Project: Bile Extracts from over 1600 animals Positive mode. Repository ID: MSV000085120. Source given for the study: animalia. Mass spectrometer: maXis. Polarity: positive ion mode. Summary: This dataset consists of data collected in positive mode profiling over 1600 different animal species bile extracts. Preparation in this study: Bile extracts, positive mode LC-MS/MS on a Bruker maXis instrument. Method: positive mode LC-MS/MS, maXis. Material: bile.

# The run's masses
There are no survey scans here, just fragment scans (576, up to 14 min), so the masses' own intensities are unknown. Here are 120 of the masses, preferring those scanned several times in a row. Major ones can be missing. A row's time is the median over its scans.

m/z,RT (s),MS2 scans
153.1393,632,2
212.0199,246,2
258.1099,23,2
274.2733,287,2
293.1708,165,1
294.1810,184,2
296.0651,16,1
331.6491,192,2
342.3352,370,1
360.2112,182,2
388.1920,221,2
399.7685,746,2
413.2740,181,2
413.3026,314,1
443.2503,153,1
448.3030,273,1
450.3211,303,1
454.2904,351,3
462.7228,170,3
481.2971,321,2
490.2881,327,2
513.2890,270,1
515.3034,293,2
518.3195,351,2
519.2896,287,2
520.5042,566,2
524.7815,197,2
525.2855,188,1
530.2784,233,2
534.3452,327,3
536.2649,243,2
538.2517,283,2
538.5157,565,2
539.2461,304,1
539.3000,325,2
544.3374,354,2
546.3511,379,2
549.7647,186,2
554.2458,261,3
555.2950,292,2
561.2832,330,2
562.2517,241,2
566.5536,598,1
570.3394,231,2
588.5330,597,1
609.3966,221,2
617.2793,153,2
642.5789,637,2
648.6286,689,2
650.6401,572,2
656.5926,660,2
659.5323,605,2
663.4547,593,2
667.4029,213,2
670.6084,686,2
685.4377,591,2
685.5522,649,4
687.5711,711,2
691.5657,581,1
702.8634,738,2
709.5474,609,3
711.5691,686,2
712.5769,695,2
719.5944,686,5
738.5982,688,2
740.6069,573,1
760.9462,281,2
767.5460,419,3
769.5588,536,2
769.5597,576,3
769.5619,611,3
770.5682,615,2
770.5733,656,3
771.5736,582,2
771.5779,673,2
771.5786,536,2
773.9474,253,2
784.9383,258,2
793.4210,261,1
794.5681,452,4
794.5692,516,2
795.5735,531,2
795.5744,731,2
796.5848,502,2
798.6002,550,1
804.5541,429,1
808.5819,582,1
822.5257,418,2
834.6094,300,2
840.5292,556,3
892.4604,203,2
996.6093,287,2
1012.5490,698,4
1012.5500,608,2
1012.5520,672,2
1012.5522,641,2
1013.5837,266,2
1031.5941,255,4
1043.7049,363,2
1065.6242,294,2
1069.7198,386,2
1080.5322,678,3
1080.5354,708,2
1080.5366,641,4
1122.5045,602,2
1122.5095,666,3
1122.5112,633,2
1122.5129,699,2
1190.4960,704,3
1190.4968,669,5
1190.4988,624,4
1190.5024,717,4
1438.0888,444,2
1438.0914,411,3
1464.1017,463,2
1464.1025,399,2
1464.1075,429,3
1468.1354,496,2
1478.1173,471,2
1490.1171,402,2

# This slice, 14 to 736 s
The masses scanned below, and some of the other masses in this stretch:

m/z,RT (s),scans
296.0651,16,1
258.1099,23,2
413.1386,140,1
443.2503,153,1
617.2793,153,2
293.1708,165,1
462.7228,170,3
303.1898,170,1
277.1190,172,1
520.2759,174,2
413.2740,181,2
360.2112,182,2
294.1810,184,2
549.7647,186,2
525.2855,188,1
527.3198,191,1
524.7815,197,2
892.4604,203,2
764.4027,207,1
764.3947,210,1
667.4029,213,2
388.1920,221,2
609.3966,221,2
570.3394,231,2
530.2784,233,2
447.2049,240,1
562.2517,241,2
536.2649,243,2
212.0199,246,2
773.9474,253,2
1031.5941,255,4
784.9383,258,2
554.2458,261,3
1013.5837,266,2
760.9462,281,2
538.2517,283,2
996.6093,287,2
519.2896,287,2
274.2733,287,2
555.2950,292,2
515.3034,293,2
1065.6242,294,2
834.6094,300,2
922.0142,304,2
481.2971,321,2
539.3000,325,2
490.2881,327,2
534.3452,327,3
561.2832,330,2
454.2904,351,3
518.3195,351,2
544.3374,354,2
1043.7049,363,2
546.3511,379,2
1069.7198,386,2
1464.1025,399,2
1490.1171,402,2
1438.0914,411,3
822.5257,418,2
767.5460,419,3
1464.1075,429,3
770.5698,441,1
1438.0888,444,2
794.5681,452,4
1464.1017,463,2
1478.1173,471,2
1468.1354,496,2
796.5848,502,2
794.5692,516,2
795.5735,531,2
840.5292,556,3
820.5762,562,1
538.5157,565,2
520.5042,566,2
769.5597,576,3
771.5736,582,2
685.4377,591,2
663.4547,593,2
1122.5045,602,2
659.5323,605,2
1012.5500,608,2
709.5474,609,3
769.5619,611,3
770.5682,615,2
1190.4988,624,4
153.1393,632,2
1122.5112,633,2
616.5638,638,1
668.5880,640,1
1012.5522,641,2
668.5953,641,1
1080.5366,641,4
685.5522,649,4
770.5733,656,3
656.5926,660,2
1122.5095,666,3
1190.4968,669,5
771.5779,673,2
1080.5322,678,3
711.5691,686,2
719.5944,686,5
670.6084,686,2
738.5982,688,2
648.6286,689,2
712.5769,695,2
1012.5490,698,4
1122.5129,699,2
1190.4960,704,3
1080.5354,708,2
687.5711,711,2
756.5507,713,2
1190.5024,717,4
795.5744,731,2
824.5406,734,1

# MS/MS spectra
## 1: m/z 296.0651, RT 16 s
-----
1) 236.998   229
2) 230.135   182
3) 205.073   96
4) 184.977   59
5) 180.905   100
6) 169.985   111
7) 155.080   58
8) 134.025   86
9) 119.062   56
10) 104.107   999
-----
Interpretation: [M+K]+ of C8H20NO6P, probably Glycero-3-phosphocholine, C[N+](C)(C)CCOP(=O)([O-])OCC(O)CO. This scan alone may not settle the call.
Fragment ions: 184.977: C5H7KO3P+; 104.107: C5H14NO+ choline
Chance of each structure for C8H20NO6P [M+K]+: Glycero-3-phosphocholine, C[N+](C)(C)CCOP(=O)([O-])OCC(O)CO 80%; not listed 20%

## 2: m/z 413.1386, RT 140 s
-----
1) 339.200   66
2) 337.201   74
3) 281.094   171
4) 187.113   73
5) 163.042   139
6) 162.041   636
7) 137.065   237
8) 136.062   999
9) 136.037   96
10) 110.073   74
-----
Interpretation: [M+H]+ of C15H20N6O8, probably N6-Threonylcarbamoyladenosine, CC(O)C(NC(=O)Nc1ncnc2c1ncn2C1OC(CO)C(O)C1O)C(=O)O. Class: Purine nucleosides.
Fragment ions: 281.094: C9H17N2O8+
Chance of each structure for C15H20N6O8 [M+H]+: N6-Threonylcarbamoyladenosine, CC(O)C(NC(=O)Nc1ncnc2c1ncn2C1OC(CO)C(O)C1O)C(=O)O 75%; not listed 25%

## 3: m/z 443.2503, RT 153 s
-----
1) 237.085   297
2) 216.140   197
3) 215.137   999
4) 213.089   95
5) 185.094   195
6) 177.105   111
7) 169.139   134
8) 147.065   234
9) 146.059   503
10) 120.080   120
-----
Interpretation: Ion C20H35N4O7+, likely [M+H]+ of C20H34N4O7; structure open. This scan alone may not settle the call.
Fragment ions: 215.137: C10H19N2O3+; 213.089: C14H13O2+; 146.059: C9H8NO+; 120.080: C8H10N+
Chance of each structure for C20H34N4O7 [M+H]+: CC(C)C(NC(=O)C1CCCN1C(=O)C(NC(=O)C(N)CCC(=O)O)C(C)C)C(=O)O (in silico) 15%; not listed 85%

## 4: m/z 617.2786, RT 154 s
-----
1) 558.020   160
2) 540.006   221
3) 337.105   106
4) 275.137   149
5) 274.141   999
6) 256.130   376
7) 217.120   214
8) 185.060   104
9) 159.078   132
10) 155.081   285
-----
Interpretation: Ion C25H41N6O12+, likely [M+H]+ of C25H40N6O12; structure open. Class: Polypeptides. This scan alone may not settle the call.
Fragment ions: 159.078: C6H11N2O3+; 155.081: C7H11N2O2+

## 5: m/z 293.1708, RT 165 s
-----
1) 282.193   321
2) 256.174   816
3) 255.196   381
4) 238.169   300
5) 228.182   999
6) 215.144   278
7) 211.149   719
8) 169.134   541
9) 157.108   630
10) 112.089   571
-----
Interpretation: Unknown.

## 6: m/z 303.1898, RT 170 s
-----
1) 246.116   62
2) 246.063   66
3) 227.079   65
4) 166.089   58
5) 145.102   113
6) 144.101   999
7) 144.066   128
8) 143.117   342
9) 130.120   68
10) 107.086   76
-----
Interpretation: Best ion formula, uncertain: C14H27N2O5+.
Fragment ions: 144.101: C7H14NO2+; 144.066: C6H10NO3+; 143.117: C7H15N2O+; 107.086: C8H11+

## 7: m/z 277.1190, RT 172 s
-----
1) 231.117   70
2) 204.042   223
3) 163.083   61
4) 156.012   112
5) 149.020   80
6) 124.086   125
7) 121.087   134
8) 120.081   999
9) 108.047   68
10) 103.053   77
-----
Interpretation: Ion C14H17N2O4+, likely [M+H]+ of C14H16N2O4; structure open. Class: Carboxylic acids and derivatives. This scan alone may not settle the call.
Fragment ions: 120.081: C8H10N+; 103.053: C8H7+

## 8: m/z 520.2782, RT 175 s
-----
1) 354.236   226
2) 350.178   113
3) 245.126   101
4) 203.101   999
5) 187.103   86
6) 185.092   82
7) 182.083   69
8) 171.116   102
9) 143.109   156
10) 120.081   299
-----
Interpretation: Ion C25H38N5O7+, likely [M+H]+ of C25H37N5O7; structure open. This scan alone may not settle the call.
Fragment ions: 203.101: C8H15N2O4+; 185.092: C8H13N2O3+; 171.116: C13H15+; 120.081: C8H10N+

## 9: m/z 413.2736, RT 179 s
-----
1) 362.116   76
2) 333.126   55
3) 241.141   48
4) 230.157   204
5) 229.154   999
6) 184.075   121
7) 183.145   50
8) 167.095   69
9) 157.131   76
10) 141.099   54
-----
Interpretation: Ion C20H37N4O5+, likely [M+H]+ of C20H36N4O5; structure open.
Fragment ions: 241.141: C13H21O4+; 229.154: C11H21N2O3+
Chance of each structure for C20H36N4O5 [M+H]+: CCC(C)C(NC(=O)C1CCCN1C(=O)C(NC(=O)C(C)N)C(C)CC)C(=O)O (in silico) 6%; CCC(C)C(N)C(=O)NC(C)C(=O)N1CCCC1C(=O)NC(C(=O)O)C(C)CC (in silico) 5%; not listed 89%

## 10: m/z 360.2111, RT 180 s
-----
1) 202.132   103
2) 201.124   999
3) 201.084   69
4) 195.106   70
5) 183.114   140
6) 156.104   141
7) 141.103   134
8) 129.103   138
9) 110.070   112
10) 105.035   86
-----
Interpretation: Ion C16H30N3O6+, likely [M+H]+ of C16H29N3O6; structure open. This scan alone may not settle the call.
Fragment ions: 201.124: C9H17N2O3+; 183.114: C9H15N2O2+; 141.103: C7H13N2O+; 129.103: C6H13N2O+; 110.070: C5H8N3+
Chance of each structure for C16H29N3O6 [M+H]+: Asp-Ile-Ile, CCC(C)C(NC(=O)C(NC(=O)C(N)CC(=O)O)C(C)CC)C(=O)O 10%; Asp-Leu-Ile, CCC(C)C(NC(=O)C(CC(C)C)NC(=O)C(N)CC(=O)O)C(=O)O 7%; Asp-Leu-Leu, CC(C)CC(NC(=O)C(CC(C)C)NC(=O)C(N)CC(=O)O)C(=O)O 7%; Asp-Ile-Leu, CCC(C)C(NC(=O)C(N)CC(=O)O)C(=O)NC(CC(C)C)C(=O)O 7%; not listed 69%

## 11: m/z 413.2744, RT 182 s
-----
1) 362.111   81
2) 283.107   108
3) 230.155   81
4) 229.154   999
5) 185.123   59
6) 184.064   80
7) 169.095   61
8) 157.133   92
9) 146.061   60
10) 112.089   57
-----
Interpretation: Ion C20H37N4O5+, likely [M+H]+ of C20H36N4O5; structure open.
Fragment ions: 229.154: C11H21N2O3+; 169.095: C8H13N2O2+; 157.133: C8H17N2O+; 146.061: C9H8NO+

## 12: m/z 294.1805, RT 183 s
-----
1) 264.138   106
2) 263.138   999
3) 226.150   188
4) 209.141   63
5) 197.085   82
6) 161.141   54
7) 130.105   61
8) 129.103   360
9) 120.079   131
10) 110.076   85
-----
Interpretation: Candidate ion formulas, none certain: C15H24N3O3+ 0.15. Precursor loses CH5N to 263.138.

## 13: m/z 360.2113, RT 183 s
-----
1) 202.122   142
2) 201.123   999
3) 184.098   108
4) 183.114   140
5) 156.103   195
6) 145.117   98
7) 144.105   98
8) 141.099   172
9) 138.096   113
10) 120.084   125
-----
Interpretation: Ion C16H30N3O6+, likely [M+H]+ of C16H29N3O6; structure open. Class: Polypeptides. This scan alone may not settle the call.
Fragment ions: 202.122: C13H16NO+; 201.123: C9H17N2O3+; 156.103: C8H14NO2+
Chance of each structure for C16H29N3O6 [M+H]+: Asp-Ile-Ile, CCC(C)C(NC(=O)C(NC(=O)C(N)CC(=O)O)C(C)CC)C(=O)O 10%; Asp-Leu-Ile, CCC(C)C(NC(=O)C(CC(C)C)NC(=O)C(N)CC(=O)O)C(=O)O 7%; Asp-Leu-Leu, CC(C)CC(NC(=O)C(CC(C)C)NC(=O)C(N)CC(=O)O)C(=O)O 7%; Asp-Ile-Leu, CCC(C)C(NC(=O)C(N)CC(=O)O)C(=O)NC(CC(C)C)C(=O)O 7%; not listed 69%

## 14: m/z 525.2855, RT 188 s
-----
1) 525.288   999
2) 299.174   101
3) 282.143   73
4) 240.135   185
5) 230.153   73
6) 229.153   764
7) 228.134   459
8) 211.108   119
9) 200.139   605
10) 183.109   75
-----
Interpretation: [M+Na]+ of C22H46O12; best candidate, uncertain: undecaethylene glycol, OCCOCCOCCOCCOCCOCCOCCOCCOCCOCCOCCO. This ion alone may not settle the call.

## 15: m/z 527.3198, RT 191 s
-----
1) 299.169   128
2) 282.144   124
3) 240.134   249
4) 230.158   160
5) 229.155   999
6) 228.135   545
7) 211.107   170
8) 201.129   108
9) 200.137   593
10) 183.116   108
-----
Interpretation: Ion C24H43N6O7+, likely [M+H]+ of C24H42N6O7; structure open. This scan alone may not settle the call.
Fragment ions: 282.144: C13H20N3O4+; 240.134: C11H18N3O3+; 229.155: C11H21N2O3+; 228.135: C10H18N3O3+; 211.107: C10H15N2O3+; 201.129: C14H17O+; 183.116: C14H15+

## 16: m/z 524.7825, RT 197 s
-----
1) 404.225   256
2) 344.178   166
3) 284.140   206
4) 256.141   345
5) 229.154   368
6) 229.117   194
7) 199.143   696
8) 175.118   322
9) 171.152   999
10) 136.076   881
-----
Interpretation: Not annotated.

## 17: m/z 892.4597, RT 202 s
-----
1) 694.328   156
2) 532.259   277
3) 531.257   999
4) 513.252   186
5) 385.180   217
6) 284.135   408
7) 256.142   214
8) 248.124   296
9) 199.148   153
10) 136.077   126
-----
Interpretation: [M+H]+ of C44H61N9O11; probably CC(C)C(N)C(=O)NC(C(=O)NC(Cc1ccc(O)cc1)C(=O)N1CCCC1C(=O)NC(Cc1c[nH]c2ccccc12)C(=O)NC(C(=O)NC(CCC(N)=O)C(=O)O)C(C)O)C(C)C or a near isomer. This scan alone may not settle the call.
Fragment ions: 199.148: C15H19+; 136.077: C8H10NO+

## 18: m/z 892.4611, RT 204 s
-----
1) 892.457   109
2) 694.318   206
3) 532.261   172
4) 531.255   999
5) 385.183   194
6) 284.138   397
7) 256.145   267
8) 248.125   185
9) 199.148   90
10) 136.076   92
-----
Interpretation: [M+H]+ of C44H61N9O11; probably CC(C)C(N)C(=O)NC(C(=O)NC(Cc1ccc(O)cc1)C(=O)N1CCCC1C(=O)NC(Cc1c[nH]c2ccccc12)C(=O)NC(C(=O)NC(CCC(N)=O)C(=O)O)C(C)O)C(C)C or a near isomer.
Fragment ions: 892.457: C44H62N9O11+ precursor; 199.148: C15H19+; 136.076: C8H10NO+

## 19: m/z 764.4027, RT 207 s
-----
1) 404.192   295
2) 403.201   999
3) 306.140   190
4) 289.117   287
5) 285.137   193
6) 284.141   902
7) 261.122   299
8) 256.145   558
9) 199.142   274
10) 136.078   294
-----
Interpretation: Tentatively CC(C)C(N)C(=O)NC(C(=O)NC(Cc1ccc(O)cc1)C(=O)N1CCCC1C(=O)NC(Cc1c[nH]c2ccccc12)C(=O)NC(C(=O)O)C(C)O)C(C)C or a related isomer (C39H53N7O9, [M+H]+). This scan alone may not settle the call.
Fragment ions: 306.140: C10H20N5O6+; 261.122: C14H17N2O3+; 256.145: C15H18N3O+

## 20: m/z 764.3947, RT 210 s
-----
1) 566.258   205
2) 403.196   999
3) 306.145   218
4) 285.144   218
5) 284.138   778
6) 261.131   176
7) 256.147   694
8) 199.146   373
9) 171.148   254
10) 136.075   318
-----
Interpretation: [M+H]+ of C39H53N7O9; probably CC(C)C(N)C(=O)NC(C(=O)NC(Cc1ccc(O)cc1)C(=O)N1CCCC1C(=O)NC(Cc1c[nH]c2ccccc12)C(=O)NC(C(=O)O)C(C)O)C(C)C or a near isomer. Class: Polypeptides.
Fragment ions: 284.138: C16H18N3O2+; 256.147: C8H22N3O6+; 171.148: C9H19N2O+; 136.075: C8H10NO+

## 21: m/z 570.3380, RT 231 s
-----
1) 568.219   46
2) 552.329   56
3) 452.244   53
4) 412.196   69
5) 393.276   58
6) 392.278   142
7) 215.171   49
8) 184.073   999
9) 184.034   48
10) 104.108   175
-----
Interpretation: Tentatively the lipid LPC 18:1;O3 (C26H52NO10P, [M+H]+). This scan alone may not settle the call.
Fragment ions: 552.329: C26H51NO9P+ loss of H2O; 393.276: C20H42O5P+; 392.278: C23H38NO4+; 104.108: C5H14NO+

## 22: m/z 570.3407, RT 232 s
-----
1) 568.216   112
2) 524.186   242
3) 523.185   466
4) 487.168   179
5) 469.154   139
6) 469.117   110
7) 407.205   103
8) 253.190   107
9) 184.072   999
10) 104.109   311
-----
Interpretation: Composition C26H53NO10P+; not identified further. This scan alone may not settle the call. Much of the strong signal is not assigned to this ion.

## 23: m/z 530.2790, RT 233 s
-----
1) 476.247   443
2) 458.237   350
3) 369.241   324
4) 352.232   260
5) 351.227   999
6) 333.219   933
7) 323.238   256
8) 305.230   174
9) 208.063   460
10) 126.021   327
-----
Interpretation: Ion C26H44NO8S+, likely [M+H]+ of C26H43NO8S; structure open.
Fragment ions: 476.247: C26H38NO5S+ loss of 3 H2O; 458.237: C26H36NO4S+; 333.219: C24H29O+; 208.063: C7H14NO4S+; 126.021: C2H8NO3S+

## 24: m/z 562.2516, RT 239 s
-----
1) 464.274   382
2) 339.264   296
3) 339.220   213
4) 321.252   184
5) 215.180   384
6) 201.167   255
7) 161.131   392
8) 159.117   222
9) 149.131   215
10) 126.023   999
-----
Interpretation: Ion C26H44NO8S2+, likely [M+H-H2O]+ of C26H45NO9S2; structure open. This scan alone may not settle the call.
Fragment ions: 339.264: C24H35O+; 215.180: C16H23+; 201.167: C12H25S+; 161.131: C12H17+; 159.117: C12H15+; 149.131: C11H17+; 126.023: C2H8NO3S+
Chance of each structure for C26H45NO9S2 [M+H-H2O]+: Taurochenodeoxycholic acid 3-sulfate, CC(CCC(=O)NCCS(=O)(=O)O)C1CCC2C3C(O)CC4CC(OS(=O)(=O)O)CCC4(C)C3CCC12C 26%; Taurochenodeoxycholic acid 7-sulfate, CC(CCC(=O)NCCS(=O)(=O)O)C1CCC2C3C(OS(=O)(=O)O)CC4CC(O)CCC4(C)C3CCC12C 3%; not listed 71%

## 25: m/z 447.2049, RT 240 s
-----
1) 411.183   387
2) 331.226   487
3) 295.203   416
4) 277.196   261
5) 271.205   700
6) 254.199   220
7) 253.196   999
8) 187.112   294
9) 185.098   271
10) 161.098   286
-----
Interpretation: Ion C21H35O8S+, likely [M+H]+ of C21H34O8S; structure open.
Fragment ions: 411.183: C21H31O6S+ loss of 2 H2O; 331.226: C18H35O3S+; 277.196: C18H29S+; 187.112: C13H15O+; 185.098: C10H17OS+

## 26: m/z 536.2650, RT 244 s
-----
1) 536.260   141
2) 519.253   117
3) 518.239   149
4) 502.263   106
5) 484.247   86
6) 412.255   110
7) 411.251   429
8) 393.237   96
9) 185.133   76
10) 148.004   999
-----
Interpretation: Ion C26H43NNaO7S+, likely [M+Na]+ of C26H43NO7S; structure open. Class: Steroids and steroid derivatives.

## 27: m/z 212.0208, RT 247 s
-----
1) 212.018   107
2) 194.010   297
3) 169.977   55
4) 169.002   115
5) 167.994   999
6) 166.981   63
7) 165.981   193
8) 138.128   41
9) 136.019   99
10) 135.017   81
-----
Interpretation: [M+H]+ of C9H9NOS2, probably 2-(1,3-benzothiazol-2-ylsulfanyl)ethanol, OCCSc1nc2ccccc2s1.
Fragment ions: 212.018: C9H10NOS2+ precursor; 194.010: C9H8NS2+ loss of H2O; 167.994: C7H6NS2+ loss of C2H4O; 136.019: C7H6NS+ loss of C2H4OS
Chance of each structure for C9H9NOS2 [M+H]+: 2-(1,3-benzothiazol-2-ylsulfanyl)ethanol, OCCSc1nc2ccccc2s1 71%; 1-(1,3-benzothiazol-2-ylsulfanyl)ethanol, CC(O)Sc1nc2ccccc2s1 3%; 2-(2,1-benzothiazol-3-ylsulfanyl)ethanol, OCCSc1snc2ccccc12 3%; not listed 23%

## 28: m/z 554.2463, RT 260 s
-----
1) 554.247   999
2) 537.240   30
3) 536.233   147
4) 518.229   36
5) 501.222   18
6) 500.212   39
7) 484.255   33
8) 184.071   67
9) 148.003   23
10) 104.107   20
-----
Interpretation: Candidate ion formulas, none certain: C27H37N3NaO8+ 0.46; C29H36N3O8+ 0.21. Precursor loses H2O to 536.233, 2 H2O to 518.229, 3 H2O to 500.212. Fragments with one fitting formula: 104.107 C5H14NO+.

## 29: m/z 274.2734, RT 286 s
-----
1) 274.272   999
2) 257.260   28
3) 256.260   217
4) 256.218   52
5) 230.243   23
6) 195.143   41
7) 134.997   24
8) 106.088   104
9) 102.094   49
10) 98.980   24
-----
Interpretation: Best ion formula, uncertain: C16H36NO2+.

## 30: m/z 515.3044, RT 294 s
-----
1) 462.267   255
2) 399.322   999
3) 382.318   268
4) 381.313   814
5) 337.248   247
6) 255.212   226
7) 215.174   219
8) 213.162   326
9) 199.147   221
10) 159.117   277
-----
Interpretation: Composition C27H47O7S+; not identified further.
Fragment ions: 337.248: C24H33O+; 213.162: C16H21+; 199.147: C15H19+; 159.117: C12H15+

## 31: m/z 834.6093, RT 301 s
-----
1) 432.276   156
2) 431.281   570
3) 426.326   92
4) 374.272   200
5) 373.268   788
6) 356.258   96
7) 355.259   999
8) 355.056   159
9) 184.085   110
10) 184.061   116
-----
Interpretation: Best ion formula, uncertain: C48H84NO10+.
Fragment ions: 432.276: C25H38NO5+; 356.258: C23H34NO2+; 355.259: C24H35O2+

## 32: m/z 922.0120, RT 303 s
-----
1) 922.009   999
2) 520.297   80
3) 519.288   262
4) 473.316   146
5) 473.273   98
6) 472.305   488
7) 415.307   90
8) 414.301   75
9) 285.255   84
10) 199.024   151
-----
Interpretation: Unknown.

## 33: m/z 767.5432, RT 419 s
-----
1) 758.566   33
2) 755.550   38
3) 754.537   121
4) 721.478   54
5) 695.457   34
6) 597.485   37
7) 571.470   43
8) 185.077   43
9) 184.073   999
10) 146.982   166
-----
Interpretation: Tentatively the lipid SM 36:2;O2 (C41H81N2O6P, [M+K]+).

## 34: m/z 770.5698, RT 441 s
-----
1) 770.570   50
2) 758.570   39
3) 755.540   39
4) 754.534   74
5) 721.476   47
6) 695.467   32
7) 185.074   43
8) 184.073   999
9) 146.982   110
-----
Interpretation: Best ion formula, uncertain: C43H81NO8P+.
Fragment ions: 770.570: C43H81NO8P+ precursor; 754.534: C42H77NO8P+ loss of CH4; 146.982: C4H4O4P+

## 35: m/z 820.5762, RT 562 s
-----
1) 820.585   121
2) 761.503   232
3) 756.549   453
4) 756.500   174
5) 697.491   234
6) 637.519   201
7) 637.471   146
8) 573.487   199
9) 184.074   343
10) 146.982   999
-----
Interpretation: Best ion formula, uncertain: C47H83NO8P+. This scan alone may not settle the call.
Fragment ions: 820.585: C47H83NO8P+ precursor; 761.503: C44H74O8P+ loss of C3H9N; 756.549: C42H79NO8P+ loss of C5H4; 573.487: C37H65O4+

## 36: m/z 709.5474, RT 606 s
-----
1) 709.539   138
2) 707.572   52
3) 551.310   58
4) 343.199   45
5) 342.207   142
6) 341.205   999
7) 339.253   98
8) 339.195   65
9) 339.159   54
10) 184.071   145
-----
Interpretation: Candidate ion formulas, none certain: C37H78N2O8P+ 0.09.

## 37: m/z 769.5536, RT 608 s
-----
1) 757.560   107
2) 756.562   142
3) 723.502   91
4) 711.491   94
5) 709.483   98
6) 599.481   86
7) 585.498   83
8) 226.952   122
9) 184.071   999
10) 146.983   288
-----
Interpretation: Best ion formula, uncertain: C43H79NO8P+.

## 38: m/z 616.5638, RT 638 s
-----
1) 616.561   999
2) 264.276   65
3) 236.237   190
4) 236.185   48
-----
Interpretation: Tentatively the lipid Cer 40:4;O2 (C40H73NO3, [M+H]+). This scan alone may not settle the call.
Fragment ions: 616.561: C40H74NO3+ precursor; 236.237: C16H30N+

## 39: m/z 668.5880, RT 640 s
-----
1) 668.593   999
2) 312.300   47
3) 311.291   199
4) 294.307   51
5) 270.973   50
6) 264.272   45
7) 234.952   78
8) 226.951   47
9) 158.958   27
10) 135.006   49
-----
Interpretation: Best ion formula, uncertain: C44H78NO3+. This scan alone may not settle the call.

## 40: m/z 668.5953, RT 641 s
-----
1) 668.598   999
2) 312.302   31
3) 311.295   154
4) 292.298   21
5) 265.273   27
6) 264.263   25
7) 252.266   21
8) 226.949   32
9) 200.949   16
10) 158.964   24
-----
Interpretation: Tentatively the lipid Cer 44:6;O2 (C44H77NO3, [M+H]+). This scan alone may not settle the call.
Fragment ions: 668.598: C44H78NO3+ precursor; 311.295: C20H39O2+; 292.298: C20H38N+; 252.266: C17H34N+

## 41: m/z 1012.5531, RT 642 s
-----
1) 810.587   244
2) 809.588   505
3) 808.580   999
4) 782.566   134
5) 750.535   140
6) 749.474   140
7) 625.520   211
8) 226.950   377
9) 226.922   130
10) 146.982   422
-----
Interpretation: Best ion formula, uncertain: C53H84NNaO14P+.
Fragment ions: 226.922: C3O10P+; 146.982: C2H5NaO4P+
Chance of each structure for C53H84NO14P [M+Na]+: Ridaforolimus, COC1CC2CCC(C)C(O)(O2)C(=O)C(=O)N2CCCCC2C(=O)OC(C(C)CC2CCC(OP(C)(C)=O)C(OC)C2)CC(=O)C(C)C=C(C)C(O)C(OC)C(=O)C(C)CC(C)C=CC=CC=C1C 47%; not listed 53%

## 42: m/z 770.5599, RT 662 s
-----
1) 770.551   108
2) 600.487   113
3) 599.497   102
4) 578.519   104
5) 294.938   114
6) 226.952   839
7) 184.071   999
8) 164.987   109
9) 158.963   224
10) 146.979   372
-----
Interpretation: Best ion formula, uncertain: C43H81NO8P+. This scan alone may not settle the call.

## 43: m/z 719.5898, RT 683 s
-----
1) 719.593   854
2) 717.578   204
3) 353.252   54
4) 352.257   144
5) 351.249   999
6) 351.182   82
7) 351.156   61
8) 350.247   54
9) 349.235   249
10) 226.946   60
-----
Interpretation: Best ion formula, uncertain: C46H80NaO4+.

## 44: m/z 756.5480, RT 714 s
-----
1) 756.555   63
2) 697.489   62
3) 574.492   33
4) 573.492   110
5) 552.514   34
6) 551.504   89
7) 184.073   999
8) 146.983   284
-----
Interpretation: Ion C42H79NO8P+, likely [M+H]+ of C42H78NO8P; structure open.
Fragment ions: 756.555: C42H79NO8P+ precursor; 573.492: C37H65O4+; 551.504: C35H67O4+; 146.983: C4H4O4P+

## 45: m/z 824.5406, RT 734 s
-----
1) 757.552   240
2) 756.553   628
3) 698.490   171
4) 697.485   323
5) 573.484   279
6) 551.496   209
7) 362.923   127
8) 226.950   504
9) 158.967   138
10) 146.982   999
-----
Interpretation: Best ion formula, uncertain: C45H79NO10P+.
Fragment ions: 158.967: CH4O7P+; 146.982: C4H4O4P+

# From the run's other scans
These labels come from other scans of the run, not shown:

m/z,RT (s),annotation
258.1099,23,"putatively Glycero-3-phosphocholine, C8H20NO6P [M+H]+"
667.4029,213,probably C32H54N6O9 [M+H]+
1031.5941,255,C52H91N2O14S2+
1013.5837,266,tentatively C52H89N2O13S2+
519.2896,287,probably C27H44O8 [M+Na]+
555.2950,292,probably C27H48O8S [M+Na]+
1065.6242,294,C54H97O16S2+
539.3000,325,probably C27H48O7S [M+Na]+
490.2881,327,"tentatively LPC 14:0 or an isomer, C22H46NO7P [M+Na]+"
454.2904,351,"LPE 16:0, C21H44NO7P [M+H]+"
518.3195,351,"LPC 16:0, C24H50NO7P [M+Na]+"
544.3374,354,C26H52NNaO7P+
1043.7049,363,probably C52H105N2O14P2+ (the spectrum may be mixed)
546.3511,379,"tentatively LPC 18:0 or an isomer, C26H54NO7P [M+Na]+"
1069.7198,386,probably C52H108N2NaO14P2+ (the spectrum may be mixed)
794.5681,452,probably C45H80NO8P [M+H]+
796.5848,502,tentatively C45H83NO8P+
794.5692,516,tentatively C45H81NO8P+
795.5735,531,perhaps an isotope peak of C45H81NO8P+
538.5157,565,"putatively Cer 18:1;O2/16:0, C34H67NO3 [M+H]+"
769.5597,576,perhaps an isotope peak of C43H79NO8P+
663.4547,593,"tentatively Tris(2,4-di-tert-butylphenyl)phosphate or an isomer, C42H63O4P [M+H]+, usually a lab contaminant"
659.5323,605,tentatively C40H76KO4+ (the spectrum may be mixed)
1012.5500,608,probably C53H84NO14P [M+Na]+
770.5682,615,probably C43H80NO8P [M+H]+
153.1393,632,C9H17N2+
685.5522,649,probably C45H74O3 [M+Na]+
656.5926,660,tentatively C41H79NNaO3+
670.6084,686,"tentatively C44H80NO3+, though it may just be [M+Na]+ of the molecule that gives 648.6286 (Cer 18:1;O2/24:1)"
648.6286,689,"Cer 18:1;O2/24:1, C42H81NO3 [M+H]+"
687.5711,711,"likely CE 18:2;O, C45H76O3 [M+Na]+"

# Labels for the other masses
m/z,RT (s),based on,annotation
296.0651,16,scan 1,"likely Glycero-3-phosphocholine, C8H20NO6P [M+K]+"
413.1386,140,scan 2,"likely N6-Threonylcarbamoyladenosine, C15H20N6O8 [M+H]+"
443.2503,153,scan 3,probably C20H34N4O7 [M+H]+
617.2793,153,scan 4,probably C25H40N6O12 [M+H]+
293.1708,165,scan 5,unknown
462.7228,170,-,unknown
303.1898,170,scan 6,tentatively C14H27N2O5+
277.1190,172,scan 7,probably C14H16N2O4 [M+H]+
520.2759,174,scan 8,probably C25H37N5O7 [M+H]+
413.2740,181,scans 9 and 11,probably C20H36N4O5 [M+H]+
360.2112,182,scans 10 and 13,probably C16H29N3O6 [M+H]+
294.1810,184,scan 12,unknown
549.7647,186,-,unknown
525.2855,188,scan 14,"tentatively undecaethylene glycol, C22H46O12 [M+Na]+, usually a lab contaminant"
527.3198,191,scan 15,probably C24H42N6O7 [M+H]+
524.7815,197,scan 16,unknown
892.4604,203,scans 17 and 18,"likely CC(C)C(N)C(=O)NC(C(=O)NC(Cc1ccc(O)cc1)C(=O)N1CCCC1C(=O)NC(Cc1c[nH]c2ccccc12)C(=O)NC(C(=O)NC(CCC(N)=O)C(=O)O)C(C)O)C(C)C or an isomer, C44H61N9O11 [M+H]+"
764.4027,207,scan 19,"tentatively CC(C)C(N)C(=O)NC(C(=O)NC(Cc1ccc(O)cc1)C(=O)N1CCCC1C(=O)NC(Cc1c[nH]c2ccccc12)C(=O)NC(C(=O)O)C(C)O)C(C)C or an isomer, C39H53N7O9 [M+H]+"
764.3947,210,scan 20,"likely CC(C)C(N)C(=O)NC(C(=O)NC(Cc1ccc(O)cc1)C(=O)N1CCCC1C(=O)NC(Cc1c[nH]c2ccccc12)C(=O)NC(C(=O)O)C(C)O)C(C)C or an isomer, C39H53N7O9 [M+H]+"
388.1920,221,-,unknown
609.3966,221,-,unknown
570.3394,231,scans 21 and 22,"tentatively LPC 18:1;O3, C26H52NO10P [M+H]+"
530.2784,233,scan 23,probably C26H43NO8S [M+H]+
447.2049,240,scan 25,probably C21H34O8S [M+H]+
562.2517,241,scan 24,probably C26H45NO9S2 [M+H-H2O]+
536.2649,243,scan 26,probably C26H43NO7S [M+Na]+
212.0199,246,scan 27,"likely 2-(1,3-benzothiazol-2-ylsulfanyl)ethanol, C9H9NOS2 [M+H]+, usually a lab contaminant"
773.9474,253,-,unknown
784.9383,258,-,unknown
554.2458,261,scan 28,unknown
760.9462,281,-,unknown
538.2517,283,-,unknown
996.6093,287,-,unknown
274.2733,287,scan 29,tentatively C16H36NO2+
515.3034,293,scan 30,C27H47O7S+
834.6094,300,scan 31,tentatively C48H84NO10+
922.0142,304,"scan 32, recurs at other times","unknown (perhaps background, or a peak's tail)"
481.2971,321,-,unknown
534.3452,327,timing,probably [M+NH4]+ of the molecule that gives 539.3000 (C27H48O7S)
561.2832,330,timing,probably [M+2Na-H]+ of the molecule that gives 539.3000 (C27H48O7S)
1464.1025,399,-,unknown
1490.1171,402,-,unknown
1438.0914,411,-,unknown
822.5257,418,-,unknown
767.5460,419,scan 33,"tentatively SM 36:2;O2, C41H81N2O6P [M+K]+"
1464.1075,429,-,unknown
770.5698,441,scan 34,tentatively C43H81NO8P+
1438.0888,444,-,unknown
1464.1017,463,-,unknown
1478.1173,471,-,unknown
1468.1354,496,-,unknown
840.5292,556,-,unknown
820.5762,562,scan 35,tentatively C47H83NO8P+
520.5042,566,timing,probably [M+H-H2O]+ of the molecule that gives 538.5157 (putatively Cer 18:1;O2/16:0)
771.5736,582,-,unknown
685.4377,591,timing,"probably [M+Na]+ of the molecule that gives 663.4547 (tentatively Tris(2,4-di-tert-butylphenyl)phosphate or an isomer), usually a lab contaminant"
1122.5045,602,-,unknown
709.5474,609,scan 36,unknown
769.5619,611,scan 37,perhaps an isotope peak of C43H79NO8P+
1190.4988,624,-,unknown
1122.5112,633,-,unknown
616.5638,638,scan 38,"tentatively Cer 40:4;O2, C40H73NO3 [M+H]+"
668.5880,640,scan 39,tentatively C44H78NO3+
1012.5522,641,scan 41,tentatively C53H84NNaO14P+
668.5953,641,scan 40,"tentatively Cer 44:6;O2, C44H77NO3 [M+H]+"
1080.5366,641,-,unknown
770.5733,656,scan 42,tentatively C43H81NO8P+
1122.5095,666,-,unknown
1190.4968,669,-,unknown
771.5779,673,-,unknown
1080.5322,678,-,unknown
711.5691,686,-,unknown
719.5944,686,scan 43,tentatively C46H80NaO4+
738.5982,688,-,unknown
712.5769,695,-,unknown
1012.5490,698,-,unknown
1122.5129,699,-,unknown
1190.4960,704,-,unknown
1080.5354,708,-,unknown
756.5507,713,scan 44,probably C42H78NO8P [M+H]+
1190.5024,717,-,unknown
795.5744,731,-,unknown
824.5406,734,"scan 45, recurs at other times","tentatively C45H79NO10P+ (perhaps background, or a peak's tail)"

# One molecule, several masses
- At 325 s, 3 masses probably come from one molecule, C27H48O7S: 539.3000 [M+Na]+, 534.3452 [M+NH4]+ and 561.2832 [M+2Na-H]+.
- At 565 s, 2 masses probably come from one molecule, putatively Cer 18:1;O2/16:0 (C34H67NO3): 538.5157 [M+H]+ and 520.5042 [M+H-H2O]+.
- At 593 s, 2 masses probably come from one molecule, tentatively Tris(2,4-di-tert-butylphenyl)phosphate or an isomer (C42H63O4P), usually a lab contaminant: 663.4547 [M+H]+ and 685.4377 [M+Na]+.